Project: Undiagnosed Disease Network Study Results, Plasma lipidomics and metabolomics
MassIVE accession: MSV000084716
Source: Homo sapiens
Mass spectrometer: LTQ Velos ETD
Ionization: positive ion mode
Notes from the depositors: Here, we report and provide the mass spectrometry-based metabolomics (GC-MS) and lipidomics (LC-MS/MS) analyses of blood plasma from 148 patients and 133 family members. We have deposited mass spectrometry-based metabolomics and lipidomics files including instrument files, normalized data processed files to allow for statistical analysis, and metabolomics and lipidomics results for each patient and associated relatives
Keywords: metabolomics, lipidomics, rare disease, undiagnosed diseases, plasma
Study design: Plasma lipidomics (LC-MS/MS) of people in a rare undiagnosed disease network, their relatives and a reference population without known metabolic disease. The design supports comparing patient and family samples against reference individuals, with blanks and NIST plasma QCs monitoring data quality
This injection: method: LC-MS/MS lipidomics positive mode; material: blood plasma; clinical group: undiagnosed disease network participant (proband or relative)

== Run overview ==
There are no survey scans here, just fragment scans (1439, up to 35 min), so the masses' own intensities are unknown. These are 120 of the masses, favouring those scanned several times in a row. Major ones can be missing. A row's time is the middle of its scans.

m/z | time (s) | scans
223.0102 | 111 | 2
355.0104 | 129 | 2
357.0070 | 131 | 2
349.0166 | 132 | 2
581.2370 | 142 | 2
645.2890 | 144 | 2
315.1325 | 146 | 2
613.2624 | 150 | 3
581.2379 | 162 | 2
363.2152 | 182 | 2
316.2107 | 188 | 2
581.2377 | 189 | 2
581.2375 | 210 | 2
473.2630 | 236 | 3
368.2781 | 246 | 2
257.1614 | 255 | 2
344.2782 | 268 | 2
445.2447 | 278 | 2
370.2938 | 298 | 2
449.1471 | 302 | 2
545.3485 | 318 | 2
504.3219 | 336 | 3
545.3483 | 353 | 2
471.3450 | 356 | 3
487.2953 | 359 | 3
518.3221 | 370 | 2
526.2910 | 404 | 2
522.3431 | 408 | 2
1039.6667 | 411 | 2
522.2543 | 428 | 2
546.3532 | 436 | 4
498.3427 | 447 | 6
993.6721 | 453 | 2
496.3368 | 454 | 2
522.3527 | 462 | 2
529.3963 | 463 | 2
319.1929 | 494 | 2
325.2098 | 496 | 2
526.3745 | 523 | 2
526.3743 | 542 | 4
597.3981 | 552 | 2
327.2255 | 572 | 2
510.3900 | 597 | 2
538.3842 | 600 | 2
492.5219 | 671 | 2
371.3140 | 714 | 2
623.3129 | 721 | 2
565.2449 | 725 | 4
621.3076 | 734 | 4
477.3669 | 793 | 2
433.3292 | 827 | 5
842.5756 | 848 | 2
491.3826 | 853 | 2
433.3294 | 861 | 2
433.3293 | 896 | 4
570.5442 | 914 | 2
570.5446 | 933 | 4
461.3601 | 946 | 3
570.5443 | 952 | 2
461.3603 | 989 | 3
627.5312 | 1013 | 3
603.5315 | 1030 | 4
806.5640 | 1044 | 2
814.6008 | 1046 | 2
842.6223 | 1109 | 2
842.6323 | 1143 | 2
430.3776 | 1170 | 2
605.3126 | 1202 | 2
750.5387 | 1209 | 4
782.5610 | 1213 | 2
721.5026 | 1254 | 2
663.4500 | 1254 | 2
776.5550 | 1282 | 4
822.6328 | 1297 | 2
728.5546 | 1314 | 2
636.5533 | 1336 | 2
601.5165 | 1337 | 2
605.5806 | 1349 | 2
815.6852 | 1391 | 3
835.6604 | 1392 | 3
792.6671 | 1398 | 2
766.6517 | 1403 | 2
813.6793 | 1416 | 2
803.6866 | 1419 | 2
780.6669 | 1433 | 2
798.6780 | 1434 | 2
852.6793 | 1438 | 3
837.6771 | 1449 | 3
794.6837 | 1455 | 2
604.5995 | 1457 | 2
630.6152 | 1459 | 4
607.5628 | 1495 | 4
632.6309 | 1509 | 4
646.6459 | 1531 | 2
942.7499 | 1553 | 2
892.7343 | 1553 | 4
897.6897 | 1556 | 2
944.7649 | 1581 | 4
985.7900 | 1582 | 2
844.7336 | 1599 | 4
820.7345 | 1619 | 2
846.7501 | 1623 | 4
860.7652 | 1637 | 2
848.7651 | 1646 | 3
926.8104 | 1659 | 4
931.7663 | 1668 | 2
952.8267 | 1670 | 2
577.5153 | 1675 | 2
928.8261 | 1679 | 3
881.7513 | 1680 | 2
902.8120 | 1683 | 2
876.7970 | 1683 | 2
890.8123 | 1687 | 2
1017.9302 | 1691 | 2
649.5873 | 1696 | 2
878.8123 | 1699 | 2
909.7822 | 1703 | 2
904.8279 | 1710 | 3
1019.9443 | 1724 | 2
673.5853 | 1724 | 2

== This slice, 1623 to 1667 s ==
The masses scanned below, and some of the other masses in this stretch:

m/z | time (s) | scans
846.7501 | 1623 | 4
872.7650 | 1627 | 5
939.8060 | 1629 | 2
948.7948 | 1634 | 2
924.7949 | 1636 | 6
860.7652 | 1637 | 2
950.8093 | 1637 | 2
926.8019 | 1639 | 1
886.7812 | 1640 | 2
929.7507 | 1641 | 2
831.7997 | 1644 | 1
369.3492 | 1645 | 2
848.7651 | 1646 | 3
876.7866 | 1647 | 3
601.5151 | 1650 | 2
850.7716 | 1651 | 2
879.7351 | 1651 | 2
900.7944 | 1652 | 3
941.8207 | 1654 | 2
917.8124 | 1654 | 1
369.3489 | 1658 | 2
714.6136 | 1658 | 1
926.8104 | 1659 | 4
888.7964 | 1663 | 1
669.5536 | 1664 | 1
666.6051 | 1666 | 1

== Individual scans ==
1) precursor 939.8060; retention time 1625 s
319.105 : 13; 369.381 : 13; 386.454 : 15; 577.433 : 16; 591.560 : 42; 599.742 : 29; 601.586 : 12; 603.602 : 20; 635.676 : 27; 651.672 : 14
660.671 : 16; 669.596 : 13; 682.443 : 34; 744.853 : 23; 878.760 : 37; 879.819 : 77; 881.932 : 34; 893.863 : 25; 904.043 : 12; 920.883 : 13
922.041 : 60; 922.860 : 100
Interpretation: Ion formula C59H107N2O6+; adduct and structure open. This ion alone may not settle the call.

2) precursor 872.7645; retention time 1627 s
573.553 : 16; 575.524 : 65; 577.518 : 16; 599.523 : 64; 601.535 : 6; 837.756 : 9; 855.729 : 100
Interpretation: Ion formula C55H102NO6+; adduct and structure open. Class: Glycerolipids.
Annotated peaks: 599.523 C36H71O6+ | 577.518 C37H69O4+ | 575.524 C34H71O6+

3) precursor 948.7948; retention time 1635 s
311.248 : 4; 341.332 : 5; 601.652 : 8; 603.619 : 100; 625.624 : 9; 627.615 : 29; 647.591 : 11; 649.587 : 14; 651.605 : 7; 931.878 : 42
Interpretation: Ion formula probably C61H106NO6+. This scan alone may not settle the call.

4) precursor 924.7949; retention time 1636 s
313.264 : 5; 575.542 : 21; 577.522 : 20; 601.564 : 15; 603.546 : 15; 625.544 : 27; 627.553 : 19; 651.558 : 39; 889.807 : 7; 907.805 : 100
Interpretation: Ion formula C59H106NO6+; adduct and structure open. Class: Glycerolipids.
Annotated peaks: 651.558 C43H73NO3+• | 627.553 C38H75O6+ | 625.544 C41H71NO3+• | 603.546 C43H71O+ | 577.522 C40H67NO+• | 575.542 C41H69N+•

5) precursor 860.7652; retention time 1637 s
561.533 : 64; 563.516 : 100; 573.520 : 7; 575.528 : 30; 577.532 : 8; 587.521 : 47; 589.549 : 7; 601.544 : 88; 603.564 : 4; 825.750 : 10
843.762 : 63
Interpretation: Ion formula probably C54H102NO6+. This scan alone may not settle the call.

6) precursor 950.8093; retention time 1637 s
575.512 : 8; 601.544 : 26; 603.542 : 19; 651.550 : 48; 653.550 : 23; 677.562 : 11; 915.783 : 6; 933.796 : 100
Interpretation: Ion formula C61H108NO6+; adduct and structure open. This scan alone may not settle the call.

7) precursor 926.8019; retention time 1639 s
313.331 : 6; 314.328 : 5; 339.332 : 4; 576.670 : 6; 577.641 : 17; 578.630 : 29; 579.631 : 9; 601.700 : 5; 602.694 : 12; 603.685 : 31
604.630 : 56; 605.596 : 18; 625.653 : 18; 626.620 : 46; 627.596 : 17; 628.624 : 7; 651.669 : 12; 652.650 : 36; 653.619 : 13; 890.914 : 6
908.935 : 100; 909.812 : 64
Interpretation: Ion formula C59H106NO6+; adduct and structure open. What was isolated is the M+2 isotope of that ion.

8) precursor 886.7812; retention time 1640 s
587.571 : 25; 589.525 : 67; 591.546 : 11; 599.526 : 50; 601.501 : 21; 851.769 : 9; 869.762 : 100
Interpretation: Ion formula probably C56H104NO6+. This scan alone may not settle the call.

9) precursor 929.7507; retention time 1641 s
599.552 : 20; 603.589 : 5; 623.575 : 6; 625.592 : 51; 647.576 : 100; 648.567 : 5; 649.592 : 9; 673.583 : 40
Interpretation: Ion C59H102NaO6+, likely [M+Na]+ of C59H102O6; structure open. Class: Glycerolipids. This scan alone may not settle the call.
Annotated peaks: 649.592 C45H77O2+ | 647.576 C45H75O2+ | 625.592 C43H77O2+ | 623.575 C43H75O2+

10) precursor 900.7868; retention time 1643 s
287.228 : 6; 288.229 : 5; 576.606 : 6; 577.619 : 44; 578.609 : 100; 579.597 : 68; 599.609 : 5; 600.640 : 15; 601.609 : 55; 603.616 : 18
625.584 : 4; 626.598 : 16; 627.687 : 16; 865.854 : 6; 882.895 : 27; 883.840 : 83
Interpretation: Ion formula probably C57H104NO6+. What was isolated is the M+2 isotope of that ion.

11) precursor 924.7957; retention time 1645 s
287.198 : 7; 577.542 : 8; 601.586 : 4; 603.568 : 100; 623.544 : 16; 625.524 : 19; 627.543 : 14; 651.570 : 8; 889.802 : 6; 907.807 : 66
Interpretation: Elutes with scan 9, and together they fit one molecule, C59H102O6, as [M+Na]+ there and [M+NH4]+ here. So this ion is probably C59H106NO6+.
Annotated peaks: 651.570 C44H75O3+ | 603.568 C40H75O3+

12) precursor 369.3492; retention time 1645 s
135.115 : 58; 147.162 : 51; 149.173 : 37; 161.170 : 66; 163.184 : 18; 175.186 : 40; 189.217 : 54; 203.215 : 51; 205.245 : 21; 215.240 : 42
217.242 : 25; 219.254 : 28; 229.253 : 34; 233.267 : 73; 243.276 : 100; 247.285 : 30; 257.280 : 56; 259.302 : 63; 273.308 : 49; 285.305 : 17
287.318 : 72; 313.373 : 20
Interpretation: Ion formula C27H45+; adduct and structure open. This scan alone may not settle the call. Much of the strong signal is not assigned to this ion.

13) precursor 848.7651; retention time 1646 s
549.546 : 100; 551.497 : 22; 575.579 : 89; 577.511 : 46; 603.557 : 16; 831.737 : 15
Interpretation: Ion formula probably C53H102NO6+.

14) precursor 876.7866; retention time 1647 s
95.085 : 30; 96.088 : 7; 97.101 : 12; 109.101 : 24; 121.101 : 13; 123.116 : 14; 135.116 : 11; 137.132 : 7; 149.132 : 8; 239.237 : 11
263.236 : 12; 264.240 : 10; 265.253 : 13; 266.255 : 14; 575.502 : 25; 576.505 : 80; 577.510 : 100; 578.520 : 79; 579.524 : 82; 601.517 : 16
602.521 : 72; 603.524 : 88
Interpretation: Ion formula probably C55H104NO6+. What was isolated is the M+2 isotope of that ion.

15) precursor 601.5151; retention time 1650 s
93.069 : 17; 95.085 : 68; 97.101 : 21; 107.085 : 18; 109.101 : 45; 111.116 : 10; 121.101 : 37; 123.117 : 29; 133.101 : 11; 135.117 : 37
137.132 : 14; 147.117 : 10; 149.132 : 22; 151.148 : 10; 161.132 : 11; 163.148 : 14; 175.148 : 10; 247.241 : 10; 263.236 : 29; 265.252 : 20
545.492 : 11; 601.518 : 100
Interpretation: Ion formula probably C39H69O4+.
Annotated peaks: 601.518 precursor | 545.492 C36H65O3+ loss of C3H4O | 265.252 C18H33O+ | 263.236 C18H31O+ | 247.241 C18H31+ | 175.148 C13H19+ | 163.148 C12H19+ | 161.132 C12H17+ | 151.148 C11H19+ | 149.132 C11H17+ | 147.117 C11H15+ | 137.132 C10H17+ | 135.117 C10H15+ | 133.101 C10H13+ | 123.117 C9H15+ | 121.101 C9H13+ | 111.116 C8H15+ | 109.101 C8H13+ | 107.085 C8H11+ | 97.101 C7H13+ | 95.085 C7H11+ | 93.069 C7H9+

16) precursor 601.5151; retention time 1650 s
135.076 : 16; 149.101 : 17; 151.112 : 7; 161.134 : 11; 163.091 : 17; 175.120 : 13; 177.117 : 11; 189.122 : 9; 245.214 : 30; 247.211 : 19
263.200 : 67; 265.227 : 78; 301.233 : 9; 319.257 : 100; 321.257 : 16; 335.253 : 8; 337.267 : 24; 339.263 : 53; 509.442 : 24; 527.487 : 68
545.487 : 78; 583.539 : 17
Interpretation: Ion formula probably C39H69O4+. This scan alone may not settle the call. Much of the strong signal is not assigned to this ion.

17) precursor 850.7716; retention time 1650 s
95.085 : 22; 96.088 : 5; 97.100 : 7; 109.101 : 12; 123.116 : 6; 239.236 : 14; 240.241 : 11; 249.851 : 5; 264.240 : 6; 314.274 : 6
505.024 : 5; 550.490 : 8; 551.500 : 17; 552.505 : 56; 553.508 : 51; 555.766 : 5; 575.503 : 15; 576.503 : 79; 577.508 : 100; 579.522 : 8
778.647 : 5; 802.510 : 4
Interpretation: Ion formula probably C53H102NO6+. What was isolated is the M+2 isotope of that ion.

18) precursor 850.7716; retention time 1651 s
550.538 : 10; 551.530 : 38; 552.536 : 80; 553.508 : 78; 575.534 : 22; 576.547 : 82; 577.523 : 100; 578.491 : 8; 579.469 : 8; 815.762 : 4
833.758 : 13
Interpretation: Ion formula C53H102NO6+; adduct and structure open. What was isolated is the M+2 isotope of that ion.

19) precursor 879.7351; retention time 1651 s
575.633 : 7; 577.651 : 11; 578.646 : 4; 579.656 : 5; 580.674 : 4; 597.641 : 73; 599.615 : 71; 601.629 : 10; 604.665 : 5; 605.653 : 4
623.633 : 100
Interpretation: Ion formula C55H100NaO6+; adduct and structure open. This scan alone may not settle the call.

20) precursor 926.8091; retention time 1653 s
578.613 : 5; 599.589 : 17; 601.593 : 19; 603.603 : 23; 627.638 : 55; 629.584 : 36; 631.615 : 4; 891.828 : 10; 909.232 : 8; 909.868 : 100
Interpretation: Ion formula probably C59H108NO6+. This scan alone may not settle the call.

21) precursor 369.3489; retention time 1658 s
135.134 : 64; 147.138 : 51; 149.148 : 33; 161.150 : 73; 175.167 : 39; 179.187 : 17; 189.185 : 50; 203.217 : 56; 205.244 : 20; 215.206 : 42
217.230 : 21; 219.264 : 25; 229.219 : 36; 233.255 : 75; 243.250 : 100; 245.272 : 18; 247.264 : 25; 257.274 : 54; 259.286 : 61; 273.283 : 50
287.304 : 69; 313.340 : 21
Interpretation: Ion formula C27H45+; adduct and structure open. This scan alone may not settle the call. Much of the strong signal is not assigned to this ion.

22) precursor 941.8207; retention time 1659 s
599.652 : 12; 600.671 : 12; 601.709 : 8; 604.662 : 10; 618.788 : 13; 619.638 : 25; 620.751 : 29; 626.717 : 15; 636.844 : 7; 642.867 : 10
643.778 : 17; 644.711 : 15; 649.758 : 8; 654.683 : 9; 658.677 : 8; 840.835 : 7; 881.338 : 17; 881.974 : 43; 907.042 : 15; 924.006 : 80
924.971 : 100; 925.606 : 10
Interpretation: Ion formula probably C59H109N2O6+. This ion alone may not settle the call.

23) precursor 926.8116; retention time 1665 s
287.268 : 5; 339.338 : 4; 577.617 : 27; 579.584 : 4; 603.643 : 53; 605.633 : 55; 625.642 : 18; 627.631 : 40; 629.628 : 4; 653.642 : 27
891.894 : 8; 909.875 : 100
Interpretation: Ion formula probably C59H108NO6+.

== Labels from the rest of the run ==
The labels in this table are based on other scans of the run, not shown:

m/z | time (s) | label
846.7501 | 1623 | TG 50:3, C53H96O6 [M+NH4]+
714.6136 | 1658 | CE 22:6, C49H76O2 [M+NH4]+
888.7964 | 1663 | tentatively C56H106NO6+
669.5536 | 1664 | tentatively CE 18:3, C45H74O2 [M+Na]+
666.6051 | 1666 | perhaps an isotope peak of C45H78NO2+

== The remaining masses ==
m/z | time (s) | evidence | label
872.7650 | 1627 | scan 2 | C55H102NO6+
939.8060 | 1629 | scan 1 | probably C59H107N2O6+
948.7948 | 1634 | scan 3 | tentatively C61H106NO6+
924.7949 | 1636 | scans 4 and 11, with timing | probably [M+NH4]+ of the molecule that gives 929.7507 (C59H102O6)
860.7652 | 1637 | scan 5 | tentatively C54H102NO6+
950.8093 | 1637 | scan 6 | probably C61H108NO6+
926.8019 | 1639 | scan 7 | perhaps an isotope peak of C59H106NO6+
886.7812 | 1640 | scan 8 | tentatively C56H104NO6+
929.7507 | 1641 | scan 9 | probably C59H102O6 [M+Na]+
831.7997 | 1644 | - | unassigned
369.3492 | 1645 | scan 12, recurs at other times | probably C27H45+ (the spectrum may be mixed) (perhaps background, or a peak's tail)
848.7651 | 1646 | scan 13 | tentatively C53H102NO6+
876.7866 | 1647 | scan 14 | perhaps an isotope peak of C55H104NO6+
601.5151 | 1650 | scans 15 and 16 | tentatively C39H69O4+
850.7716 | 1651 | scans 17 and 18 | perhaps an isotope peak of C53H102NO6+
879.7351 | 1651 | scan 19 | probably C55H100NaO6+
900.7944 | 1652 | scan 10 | perhaps an isotope peak of C57H104NO6+
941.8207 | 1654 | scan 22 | tentatively C59H109N2O6+
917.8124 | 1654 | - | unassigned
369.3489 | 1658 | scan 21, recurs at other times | probably C27H45+ (the spectrum may be mixed) (perhaps background, or a peak's tail)
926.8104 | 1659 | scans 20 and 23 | tentatively C59H108NO6+

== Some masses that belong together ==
- At 1641 s, 2 masses probably come from one molecule, C59H102O6: 929.7507 [M+Na]+ and 924.7949 [M+NH4]+.